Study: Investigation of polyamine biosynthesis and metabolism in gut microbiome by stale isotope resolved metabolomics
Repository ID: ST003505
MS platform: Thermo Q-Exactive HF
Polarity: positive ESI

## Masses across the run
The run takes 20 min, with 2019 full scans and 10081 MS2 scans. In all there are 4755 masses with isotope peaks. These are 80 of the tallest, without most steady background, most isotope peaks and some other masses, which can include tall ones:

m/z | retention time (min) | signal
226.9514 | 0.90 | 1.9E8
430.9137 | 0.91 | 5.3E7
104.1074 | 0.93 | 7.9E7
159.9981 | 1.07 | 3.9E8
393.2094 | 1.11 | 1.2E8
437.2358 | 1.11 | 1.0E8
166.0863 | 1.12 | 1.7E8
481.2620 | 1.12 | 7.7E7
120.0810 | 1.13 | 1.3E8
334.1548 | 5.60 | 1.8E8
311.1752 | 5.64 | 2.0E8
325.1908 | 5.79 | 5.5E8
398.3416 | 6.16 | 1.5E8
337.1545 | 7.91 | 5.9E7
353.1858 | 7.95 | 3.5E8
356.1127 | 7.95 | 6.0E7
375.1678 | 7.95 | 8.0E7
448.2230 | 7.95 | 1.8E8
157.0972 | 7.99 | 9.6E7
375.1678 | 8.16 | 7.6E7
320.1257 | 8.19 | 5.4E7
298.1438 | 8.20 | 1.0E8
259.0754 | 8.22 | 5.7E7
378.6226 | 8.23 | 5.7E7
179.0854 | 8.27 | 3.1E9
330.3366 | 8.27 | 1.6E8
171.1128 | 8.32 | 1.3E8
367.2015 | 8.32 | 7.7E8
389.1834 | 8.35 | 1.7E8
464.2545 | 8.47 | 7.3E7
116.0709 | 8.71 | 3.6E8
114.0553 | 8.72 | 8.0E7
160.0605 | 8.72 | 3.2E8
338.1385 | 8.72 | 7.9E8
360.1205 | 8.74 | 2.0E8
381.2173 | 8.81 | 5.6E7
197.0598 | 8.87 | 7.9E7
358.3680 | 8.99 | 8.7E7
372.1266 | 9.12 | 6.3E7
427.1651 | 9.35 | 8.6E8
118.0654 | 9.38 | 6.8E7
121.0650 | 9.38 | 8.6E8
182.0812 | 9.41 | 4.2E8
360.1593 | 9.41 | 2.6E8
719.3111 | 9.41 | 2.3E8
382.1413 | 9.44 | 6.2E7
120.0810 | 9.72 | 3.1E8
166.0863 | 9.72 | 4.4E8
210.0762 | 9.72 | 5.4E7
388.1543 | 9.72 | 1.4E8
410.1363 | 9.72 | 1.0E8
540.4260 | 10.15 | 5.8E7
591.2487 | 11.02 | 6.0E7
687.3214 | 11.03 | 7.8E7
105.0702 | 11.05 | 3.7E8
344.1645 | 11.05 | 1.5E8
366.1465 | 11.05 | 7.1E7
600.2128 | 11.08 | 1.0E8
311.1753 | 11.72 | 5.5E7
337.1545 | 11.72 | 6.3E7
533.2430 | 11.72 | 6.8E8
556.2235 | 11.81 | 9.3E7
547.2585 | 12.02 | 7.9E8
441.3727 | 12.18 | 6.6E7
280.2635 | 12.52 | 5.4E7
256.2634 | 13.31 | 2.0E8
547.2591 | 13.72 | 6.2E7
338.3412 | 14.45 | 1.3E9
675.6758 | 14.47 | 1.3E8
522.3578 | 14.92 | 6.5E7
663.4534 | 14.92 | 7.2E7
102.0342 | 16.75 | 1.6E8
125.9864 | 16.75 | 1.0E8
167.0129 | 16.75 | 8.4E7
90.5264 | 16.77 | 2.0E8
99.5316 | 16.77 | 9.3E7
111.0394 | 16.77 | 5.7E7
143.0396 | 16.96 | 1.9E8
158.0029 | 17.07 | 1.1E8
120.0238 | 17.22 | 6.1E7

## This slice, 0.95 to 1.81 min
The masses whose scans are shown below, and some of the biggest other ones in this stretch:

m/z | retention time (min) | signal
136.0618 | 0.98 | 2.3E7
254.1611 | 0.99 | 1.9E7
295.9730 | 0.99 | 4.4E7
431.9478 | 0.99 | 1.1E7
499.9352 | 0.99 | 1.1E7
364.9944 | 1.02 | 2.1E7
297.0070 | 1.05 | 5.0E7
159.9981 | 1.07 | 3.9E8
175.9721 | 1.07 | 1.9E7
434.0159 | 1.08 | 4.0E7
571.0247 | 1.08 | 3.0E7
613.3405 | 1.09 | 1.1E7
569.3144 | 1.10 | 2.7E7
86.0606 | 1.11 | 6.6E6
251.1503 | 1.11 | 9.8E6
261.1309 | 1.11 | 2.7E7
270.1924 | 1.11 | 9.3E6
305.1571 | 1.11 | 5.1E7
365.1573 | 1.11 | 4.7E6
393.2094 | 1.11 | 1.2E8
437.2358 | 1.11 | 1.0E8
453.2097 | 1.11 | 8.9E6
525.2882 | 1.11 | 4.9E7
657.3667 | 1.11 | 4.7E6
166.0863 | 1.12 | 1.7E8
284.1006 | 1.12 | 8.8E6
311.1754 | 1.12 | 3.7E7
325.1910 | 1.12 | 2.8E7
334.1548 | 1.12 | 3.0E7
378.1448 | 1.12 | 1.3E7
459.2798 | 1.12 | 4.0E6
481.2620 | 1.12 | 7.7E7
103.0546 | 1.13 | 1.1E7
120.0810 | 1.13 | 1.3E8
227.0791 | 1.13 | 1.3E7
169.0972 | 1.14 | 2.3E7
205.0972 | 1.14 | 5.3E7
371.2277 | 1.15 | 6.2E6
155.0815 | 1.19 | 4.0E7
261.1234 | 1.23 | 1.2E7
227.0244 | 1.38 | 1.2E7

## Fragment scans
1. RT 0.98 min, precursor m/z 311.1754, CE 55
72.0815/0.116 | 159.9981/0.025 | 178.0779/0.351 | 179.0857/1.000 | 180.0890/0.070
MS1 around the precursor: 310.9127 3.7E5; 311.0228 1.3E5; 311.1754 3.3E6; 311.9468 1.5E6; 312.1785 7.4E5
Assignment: [M+H]+ of C19H22N2O2; a weak lead is NCCCCNC(=O)OCC1c2ccccc2-c2ccccc21 or something close to it.
Structure candidates for C19H22N2O2 [M+H]+, most likely first:
  NCCCCNC(=O)OCC1c2ccccc2-c2ccccc21: 0.46
  something else: 0.54
Peak assignments:
  72.0815 C4H10N+
  178.0779 C14H10+•
  179.0857 C14H11+

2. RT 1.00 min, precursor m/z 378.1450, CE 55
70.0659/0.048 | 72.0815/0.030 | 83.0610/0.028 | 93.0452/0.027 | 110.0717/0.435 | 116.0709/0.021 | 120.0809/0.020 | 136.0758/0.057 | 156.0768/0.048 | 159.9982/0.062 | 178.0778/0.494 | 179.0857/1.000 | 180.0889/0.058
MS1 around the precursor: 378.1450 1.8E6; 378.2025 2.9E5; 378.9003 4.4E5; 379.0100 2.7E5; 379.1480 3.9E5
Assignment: [M+H]+ of C21H19N3O4; a weak lead is O=C(NC(Cc1cnc[nH]1)C(=O)O)OCC1c2ccccc2-c2ccccc21 or something close to it.
Structure candidates for C21H19N3O4 [M+H]+, most likely first:
  O=C(NC(Cc1cnc[nH]1)C(=O)O)OCC1c2ccccc2-c2ccccc21: 0.35
  NC(Cc1cnc[nH]1)(C(=O)O)C(=O)OCC1c2ccccc2-c2ccccc21: 0.04
  O=C(NC(Cc1ccn[nH]1)C(=O)O)OCC1c2ccccc2-c2ccccc21: 0.04
  O=C(NC(Cn1cccn1)C(=O)O)OCC1c2ccccc2-c2ccccc21: 0.03
  something else: 0.54
Peak assignments:
  70.0659 C4H8N+
  110.0717 C5H8N3+
  136.0758 C8H10NO+
  156.0768 C6H10N3O2+
  178.0778 C14H10+•
  179.0857 C14H11+

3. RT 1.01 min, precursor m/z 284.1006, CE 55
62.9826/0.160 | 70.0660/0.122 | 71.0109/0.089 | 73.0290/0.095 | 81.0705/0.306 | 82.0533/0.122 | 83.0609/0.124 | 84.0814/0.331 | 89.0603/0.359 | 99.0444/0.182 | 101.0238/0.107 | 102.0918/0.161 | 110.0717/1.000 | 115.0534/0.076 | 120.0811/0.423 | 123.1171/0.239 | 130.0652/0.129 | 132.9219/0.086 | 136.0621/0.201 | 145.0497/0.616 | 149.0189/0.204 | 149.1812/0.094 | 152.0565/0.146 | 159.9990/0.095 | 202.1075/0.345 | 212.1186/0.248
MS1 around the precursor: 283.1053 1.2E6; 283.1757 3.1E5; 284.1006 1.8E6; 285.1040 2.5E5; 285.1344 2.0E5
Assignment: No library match. No confident formula. Low-mass fragments fit 136.0621 C5H6N5+, 130.0652 C9H8N+, 120.0811 C8H10N+, 110.0717 C5H8N3+, 102.0918 C5H12NO+, 101.0238 C4H5O3+, 99.0444 C5H7O2+, 89.0603 C4H9O2+, 84.0814 C5H10N+, 83.0609 C4H7N2+, 81.0705 C6H9+, 73.0290 C3H5O2+.

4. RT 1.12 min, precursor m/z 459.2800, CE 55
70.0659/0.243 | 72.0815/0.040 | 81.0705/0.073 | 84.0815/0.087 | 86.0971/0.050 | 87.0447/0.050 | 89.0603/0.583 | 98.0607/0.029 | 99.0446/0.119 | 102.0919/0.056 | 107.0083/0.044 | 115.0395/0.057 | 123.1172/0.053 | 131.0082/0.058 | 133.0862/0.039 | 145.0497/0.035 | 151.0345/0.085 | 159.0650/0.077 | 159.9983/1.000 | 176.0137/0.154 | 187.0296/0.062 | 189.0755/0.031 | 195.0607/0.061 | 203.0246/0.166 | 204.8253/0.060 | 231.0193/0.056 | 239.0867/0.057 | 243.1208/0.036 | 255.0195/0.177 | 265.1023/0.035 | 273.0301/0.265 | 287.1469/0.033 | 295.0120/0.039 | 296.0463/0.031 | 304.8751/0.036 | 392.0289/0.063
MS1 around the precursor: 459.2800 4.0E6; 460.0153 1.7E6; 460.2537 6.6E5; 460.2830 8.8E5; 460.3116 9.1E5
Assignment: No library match. No confident formula. Low-mass fragments fit 123.1172 C9H15+, 115.0395 C5H7O3+, 102.0919 C5H12NO+, 99.0446 C5H7O2+, 89.0603 C4H9O2+, 87.0447 C4H7O2+, 86.0971 C5H12N+, 84.0815 C5H10N+, 81.0705 C6H9+.

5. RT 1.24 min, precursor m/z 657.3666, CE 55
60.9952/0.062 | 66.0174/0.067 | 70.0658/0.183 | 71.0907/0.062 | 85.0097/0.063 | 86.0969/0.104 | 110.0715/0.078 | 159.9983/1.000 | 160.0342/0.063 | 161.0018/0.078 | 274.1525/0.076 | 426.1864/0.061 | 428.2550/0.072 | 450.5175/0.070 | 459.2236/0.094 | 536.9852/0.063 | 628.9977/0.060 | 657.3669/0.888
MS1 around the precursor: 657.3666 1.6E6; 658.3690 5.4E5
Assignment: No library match. No confident formula. Low-mass fragments fit 110.0715 C5H8N3+, 86.0969 C5H12N+, 70.0658 C4H8N+.

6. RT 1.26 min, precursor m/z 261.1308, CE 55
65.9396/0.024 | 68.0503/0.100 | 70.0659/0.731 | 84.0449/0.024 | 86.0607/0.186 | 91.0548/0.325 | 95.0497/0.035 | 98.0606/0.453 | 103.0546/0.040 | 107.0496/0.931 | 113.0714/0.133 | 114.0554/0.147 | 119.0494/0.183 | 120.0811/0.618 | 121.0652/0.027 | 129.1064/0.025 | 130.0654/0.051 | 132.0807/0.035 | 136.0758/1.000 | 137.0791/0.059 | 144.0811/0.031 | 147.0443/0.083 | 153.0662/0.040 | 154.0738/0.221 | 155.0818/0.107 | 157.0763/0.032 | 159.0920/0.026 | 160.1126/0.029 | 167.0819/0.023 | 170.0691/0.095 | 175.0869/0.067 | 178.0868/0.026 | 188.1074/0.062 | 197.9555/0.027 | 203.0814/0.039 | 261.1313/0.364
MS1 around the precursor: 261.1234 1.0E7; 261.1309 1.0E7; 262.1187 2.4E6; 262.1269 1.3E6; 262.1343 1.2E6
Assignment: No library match. Candidate ion formulas, none certain: C8H17N6O4+ 0.50. The first would be C8H16N6O4 as [M+H]+. If C8H17N6O4+: assigned product ions: 154.0738 C5H8N5O+, 114.0554 C5H8NO2+, 113.0714 C5H9N2O+, 98.0606 C5H8NO+, 86.0607 C4H8NO+, 70.0659 C4H8N+, 68.0503 C4H6N+. The spectrum may be mixed.

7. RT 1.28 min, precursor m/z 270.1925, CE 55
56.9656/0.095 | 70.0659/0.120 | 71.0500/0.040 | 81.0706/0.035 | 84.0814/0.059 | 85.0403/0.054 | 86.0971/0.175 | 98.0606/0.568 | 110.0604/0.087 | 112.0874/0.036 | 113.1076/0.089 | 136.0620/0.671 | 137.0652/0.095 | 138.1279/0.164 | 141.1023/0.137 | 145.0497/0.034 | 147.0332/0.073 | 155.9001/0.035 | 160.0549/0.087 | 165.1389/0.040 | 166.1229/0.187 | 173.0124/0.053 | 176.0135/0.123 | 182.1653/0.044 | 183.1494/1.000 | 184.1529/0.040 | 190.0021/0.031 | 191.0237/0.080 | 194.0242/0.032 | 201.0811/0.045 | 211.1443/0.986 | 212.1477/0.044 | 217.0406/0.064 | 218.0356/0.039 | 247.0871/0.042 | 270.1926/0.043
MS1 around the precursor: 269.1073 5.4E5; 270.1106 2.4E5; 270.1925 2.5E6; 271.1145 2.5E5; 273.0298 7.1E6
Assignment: [M+H]+ of C12H23N5O2; a weak lead is cyclo(L-Leu-Arg), CC(C)CC1NC(=O)C(CCCNC(=N)N)NC1=O or something close to it.
Structure candidates for C12H23N5O2 [M+H]+, most likely first:
  cyclo(L-Leu-Arg), CC(C)CC1NC(=O)C(CCCNC(=N)N)NC1=O: 0.44
  CCC(C)C1NC(=O)C(CCCNC(=N)N)NC1=O (in silico): 0.07
  something else: 0.49
Peak assignments:
  70.0659 C4H8N+
  84.0814 C5H10N+
  85.0403 C3H5N2O+
  86.0971 C5H12N+
  98.0606 C5H8NO+
  110.0604 C6H8NO+
  113.1076 C6H13N2+
  136.0620 C5H6N5+
  138.1279 C9H16N+
  141.1023 C7H13N2O+
  166.1229 C10H16NO+
  182.1653 C10H20N3+ (C2H4N2O2 lost)
  183.1494 C10H19N2O+ (C2H5N3O lost)
  211.1443 C11H19N2O2+ (CH5N3 lost)
  270.1926 C12H24N5O2+ (precursor)

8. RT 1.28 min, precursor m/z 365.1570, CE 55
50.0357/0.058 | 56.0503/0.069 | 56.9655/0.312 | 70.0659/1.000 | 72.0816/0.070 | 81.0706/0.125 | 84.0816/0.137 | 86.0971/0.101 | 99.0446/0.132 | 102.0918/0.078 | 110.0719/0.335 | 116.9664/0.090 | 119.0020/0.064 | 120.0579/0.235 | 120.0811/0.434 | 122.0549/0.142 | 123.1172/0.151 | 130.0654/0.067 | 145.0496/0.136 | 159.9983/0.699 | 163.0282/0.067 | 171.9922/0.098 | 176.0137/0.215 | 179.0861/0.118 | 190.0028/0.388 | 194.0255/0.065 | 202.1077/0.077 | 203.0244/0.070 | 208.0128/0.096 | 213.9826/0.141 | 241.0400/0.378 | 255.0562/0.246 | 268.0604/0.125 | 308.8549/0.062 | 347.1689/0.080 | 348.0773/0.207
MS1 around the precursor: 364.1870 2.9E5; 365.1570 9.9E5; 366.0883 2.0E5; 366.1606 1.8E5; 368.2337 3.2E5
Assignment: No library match. No confident formula. Low-mass fragments fit 130.0654 C9H8N+, 123.1172 C9H15+, 120.0811 C8H10N+, 110.0719 C5H8N3+, 102.0918 C5H12NO+, 99.0446 C5H7O2+, 86.0971 C5H12N+, 84.0816 C5H10N+, 81.0706 C6H9+, 72.0816 C4H10N+.

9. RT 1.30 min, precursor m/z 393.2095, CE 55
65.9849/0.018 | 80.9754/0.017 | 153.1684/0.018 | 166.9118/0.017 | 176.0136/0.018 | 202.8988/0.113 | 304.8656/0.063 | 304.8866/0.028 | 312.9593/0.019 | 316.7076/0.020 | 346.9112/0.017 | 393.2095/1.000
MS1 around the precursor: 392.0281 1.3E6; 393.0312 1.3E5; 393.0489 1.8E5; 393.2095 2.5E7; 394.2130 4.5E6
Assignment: Tentative composition C16H34NaO9+. Another ion of the same compound would help confirm this.

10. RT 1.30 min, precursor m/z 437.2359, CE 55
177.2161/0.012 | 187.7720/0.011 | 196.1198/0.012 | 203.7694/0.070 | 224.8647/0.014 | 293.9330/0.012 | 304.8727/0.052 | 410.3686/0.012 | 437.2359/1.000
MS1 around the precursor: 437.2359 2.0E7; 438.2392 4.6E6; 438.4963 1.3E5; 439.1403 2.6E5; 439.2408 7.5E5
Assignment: Tentative composition C18H38NaO10+. Another ion of the same compound would help confirm this.

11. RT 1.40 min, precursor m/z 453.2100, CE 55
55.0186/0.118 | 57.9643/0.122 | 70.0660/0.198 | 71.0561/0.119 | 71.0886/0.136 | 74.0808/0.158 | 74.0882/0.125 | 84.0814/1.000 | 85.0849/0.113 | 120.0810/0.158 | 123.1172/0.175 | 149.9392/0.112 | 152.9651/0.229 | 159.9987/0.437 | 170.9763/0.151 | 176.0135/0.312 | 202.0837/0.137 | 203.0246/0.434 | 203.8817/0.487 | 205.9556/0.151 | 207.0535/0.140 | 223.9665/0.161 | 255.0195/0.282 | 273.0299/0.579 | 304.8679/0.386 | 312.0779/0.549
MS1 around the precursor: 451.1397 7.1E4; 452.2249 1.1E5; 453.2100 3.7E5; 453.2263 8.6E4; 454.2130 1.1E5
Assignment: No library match. No confident formula. Low-mass fragments fit 123.1172 C9H15+, 120.0810 C8H10N+, 84.0814 C5H10N+.

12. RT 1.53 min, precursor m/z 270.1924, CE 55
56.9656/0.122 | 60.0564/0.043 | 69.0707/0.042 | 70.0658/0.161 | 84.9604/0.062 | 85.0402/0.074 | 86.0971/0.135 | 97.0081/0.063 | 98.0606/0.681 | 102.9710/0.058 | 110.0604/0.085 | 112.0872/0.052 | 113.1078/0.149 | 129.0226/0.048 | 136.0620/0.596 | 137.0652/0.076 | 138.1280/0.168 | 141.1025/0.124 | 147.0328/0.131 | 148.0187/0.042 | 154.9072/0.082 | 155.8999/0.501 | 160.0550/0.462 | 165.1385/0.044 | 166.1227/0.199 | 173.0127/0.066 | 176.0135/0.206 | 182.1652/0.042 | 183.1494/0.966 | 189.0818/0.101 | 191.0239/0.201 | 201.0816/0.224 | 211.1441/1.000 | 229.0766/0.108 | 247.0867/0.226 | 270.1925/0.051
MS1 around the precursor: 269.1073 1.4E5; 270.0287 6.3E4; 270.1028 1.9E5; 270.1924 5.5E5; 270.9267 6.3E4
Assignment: Ion C12H24N5O2+, likely [M+H]+ of C12H23N5O2; structure open.
Structure candidates for C12H23N5O2 [M+H]+, most likely first:
  cyclo(L-Leu-Arg), CC(C)CC1NC(=O)C(CCCNC(=N)N)NC1=O: 0.38
  CCC(C)C1NC(=O)C(CCCNC(=N)N)NC1=O (in silico): 0.05
  something else: 0.57
Peak assignments:
  69.0707 C5H9+
  70.0658 C4H8N+
  85.0402 C3H5N2O+
  86.0971 C5H12N+
  98.0606 C5H8NO+
  110.0604 C6H8NO+
  112.0872 C5H10N3+
  113.1078 C6H13N2+
  136.0620 C5H6N5+
  138.1280 C9H16N+
  141.1025 C7H13N2O+
  147.0328 C8H5NO2+•
  165.1385 C10H17N2+
  166.1227 C10H16NO+
  182.1652 C10H20N3+ (C2H4N2O2 lost)
  183.1494 C10H19N2O+ (C2H5N3O lost)
  211.1441 C11H19N2O2+ (CH5N3 lost)
  270.1925 C12H24N5O2+ (precursor)

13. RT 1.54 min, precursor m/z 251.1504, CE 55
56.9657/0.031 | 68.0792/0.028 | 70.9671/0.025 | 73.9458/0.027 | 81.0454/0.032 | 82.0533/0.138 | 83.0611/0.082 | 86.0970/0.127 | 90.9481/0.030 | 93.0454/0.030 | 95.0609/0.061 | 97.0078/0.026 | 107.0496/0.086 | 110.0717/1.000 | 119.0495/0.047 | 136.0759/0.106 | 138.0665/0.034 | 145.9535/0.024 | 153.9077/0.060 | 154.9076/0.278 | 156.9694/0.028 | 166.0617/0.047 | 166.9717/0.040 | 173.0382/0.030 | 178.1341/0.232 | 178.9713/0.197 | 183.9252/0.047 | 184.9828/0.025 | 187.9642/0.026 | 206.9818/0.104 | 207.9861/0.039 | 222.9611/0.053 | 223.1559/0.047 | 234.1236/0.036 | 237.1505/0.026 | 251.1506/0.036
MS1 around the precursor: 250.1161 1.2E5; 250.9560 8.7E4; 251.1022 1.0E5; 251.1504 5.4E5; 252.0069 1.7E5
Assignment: Ion C12H19N4O2+, likely [M+H]+ of C12H18N4O2; structure open.
Structure candidates for C12H18N4O2 [M+H]+, most likely first:
  Cyclo(histidyl-leucyl), CC(C)CC1NC(=O)C(Cc2cnc[nH]2)NC1=O: 0.13
  something else: 0.87
Peak assignments:
  83.0611 C4H7N2+
  86.0970 C5H12N+
  95.0609 C5H7N2+
  107.0496 C7H7O+
  110.0717 C5H8N3+
  119.0495 C8H7O+
  136.0759 C8H10NO+
  166.0617 C7H8N3O2+ (C5H11N lost)
  178.1341 C10H16N3+ (C2H3NO2 lost)
  223.1559 C11H19N4O+ (CO lost)
  251.1506 C12H19N4O2+ (precursor)

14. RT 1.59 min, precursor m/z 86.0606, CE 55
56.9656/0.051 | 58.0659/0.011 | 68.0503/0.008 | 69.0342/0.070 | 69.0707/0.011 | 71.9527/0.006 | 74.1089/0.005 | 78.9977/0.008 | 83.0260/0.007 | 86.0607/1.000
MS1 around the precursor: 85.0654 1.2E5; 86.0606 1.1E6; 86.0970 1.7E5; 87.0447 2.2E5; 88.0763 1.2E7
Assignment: Ion C4H8NO+, likely [M+H]+ of C4H7NO; structure open.
Structure candidates, most likely first:
  gamma-Aminobutyric acid, NCCCC(=O)O as [M+H-H2O]+: 0.14
  crotonoamide, CC=CC(N)=O as [M+H]+: 0.08
  4-aminocyclobuten-1-ol, NC1CC=C1O as [M+H]+: 0.05
  Methacrylamide, C=C(C)C(N)=O as [M+H]+: 0.04
  something else: 0.69
Peak assignments:
  58.0659 C3H8N+ (CO lost)
  68.0503 C4H6N+ (H2O lost)
  69.0342 C4H5O+ (NH3 lost)
  86.0607 C4H8NO+ (precursor)

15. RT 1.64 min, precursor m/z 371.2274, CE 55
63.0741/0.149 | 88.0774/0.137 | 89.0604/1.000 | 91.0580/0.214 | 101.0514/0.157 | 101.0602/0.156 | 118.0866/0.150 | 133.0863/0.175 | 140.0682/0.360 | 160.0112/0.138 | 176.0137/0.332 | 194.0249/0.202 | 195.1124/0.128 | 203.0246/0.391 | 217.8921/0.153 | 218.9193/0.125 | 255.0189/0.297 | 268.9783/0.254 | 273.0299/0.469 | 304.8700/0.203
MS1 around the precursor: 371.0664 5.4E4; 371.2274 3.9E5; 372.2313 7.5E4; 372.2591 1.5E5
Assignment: Octaethylene glycol, OCCOCCOCCOCCOCCOCCOCCOCCO; C16H34O9, [M+H]+. No standard was run. Much of the strong signal is not assigned to this ion.

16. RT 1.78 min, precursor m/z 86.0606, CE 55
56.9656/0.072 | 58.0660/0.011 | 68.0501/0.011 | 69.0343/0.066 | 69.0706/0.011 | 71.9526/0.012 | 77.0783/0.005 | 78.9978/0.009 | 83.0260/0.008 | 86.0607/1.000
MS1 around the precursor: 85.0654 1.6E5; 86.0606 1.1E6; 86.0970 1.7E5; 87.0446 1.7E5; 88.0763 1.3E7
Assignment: Ion C4H8NO+, likely [M+H]+ of C4H7NO; structure open.

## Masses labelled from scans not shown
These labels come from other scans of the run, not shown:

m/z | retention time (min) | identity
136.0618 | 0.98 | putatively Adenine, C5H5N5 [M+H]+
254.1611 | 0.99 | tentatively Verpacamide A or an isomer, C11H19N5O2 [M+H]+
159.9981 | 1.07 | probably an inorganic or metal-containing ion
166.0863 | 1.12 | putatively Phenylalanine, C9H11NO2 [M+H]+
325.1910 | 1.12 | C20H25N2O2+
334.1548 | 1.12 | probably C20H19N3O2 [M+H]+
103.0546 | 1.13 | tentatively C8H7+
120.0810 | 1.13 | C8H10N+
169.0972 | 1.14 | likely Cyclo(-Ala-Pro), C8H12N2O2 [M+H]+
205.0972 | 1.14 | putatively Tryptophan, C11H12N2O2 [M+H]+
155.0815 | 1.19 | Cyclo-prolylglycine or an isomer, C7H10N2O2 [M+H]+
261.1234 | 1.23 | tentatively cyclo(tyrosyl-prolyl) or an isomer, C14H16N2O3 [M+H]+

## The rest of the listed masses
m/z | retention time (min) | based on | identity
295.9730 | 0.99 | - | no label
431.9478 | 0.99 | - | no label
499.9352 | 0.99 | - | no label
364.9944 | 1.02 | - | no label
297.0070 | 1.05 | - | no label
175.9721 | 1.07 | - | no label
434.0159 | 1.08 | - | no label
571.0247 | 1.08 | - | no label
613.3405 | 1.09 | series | probably a PEG-type polymer or detergent, one of a series with steps of C2H4O
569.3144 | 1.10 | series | probably a PEG-type polymer or detergent, one of a series with steps of C2H4O
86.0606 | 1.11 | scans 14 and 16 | probably C4H7NO [M+H]+
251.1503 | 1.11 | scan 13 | probably C12H18N4O2 [M+H]+
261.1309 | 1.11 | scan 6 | no label
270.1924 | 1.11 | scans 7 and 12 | tentatively cyclo(L-Leu-Arg) or an isomer, C12H23N5O2 [M+H]+
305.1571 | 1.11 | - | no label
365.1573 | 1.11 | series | probably a PEG-type polymer or detergent, one of a series with steps of C2H4O
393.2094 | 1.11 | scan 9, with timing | probably [M+Na]+ of the molecule that gives 371.2277 (likely Octaethylene glycol), usually a lab contaminant
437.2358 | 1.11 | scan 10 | tentatively C18H38NaO10+, in a PEG-type series, so probably a contaminant
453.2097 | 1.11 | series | probably a PEG-type polymer or detergent, one of a series with steps of C2H4O
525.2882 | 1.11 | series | probably a PEG-type polymer or detergent, one of a series with steps of C2H4O
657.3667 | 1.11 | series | probably a PEG-type polymer or detergent, one of a series with steps of C2H4O
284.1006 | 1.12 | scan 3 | no label
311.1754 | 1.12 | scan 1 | tentatively NCCCCNC(=O)OCC1c2ccccc2-c2ccccc21 or an isomer, C19H22N2O2 [M+H]+
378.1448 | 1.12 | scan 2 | tentatively O=C(NC(Cc1cnc[nH]1)C(=O)O)OCC1c2ccccc2-c2ccccc21 or an isomer, C21H19N3O4 [M+H]+
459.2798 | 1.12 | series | probably a PEG-type polymer or detergent, one of a series with steps of C2H4O
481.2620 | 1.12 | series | probably a PEG-type polymer or detergent, one of a series with steps of C2H4O
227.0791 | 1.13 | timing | probably [M+Na]+ of the molecule that gives 205.0972 (putatively Tryptophan)
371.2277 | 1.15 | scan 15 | likely Octaethylene glycol, C16H34O9 [M+H]+ (the spectrum may be mixed), usually a lab contaminant
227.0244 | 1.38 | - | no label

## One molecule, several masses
- At 1.14 min, 2 masses probably come from one molecule, putatively Tryptophan (C11H12N2O2): 205.0972 [M+H]+ and 227.0791 [M+Na]+.
- At 1.15 min, 2 masses probably come from one molecule, likely Octaethylene glycol (C16H34O9), usually a lab contaminant: 371.2277 [M+H]+ and 393.2094 [M+Na]+.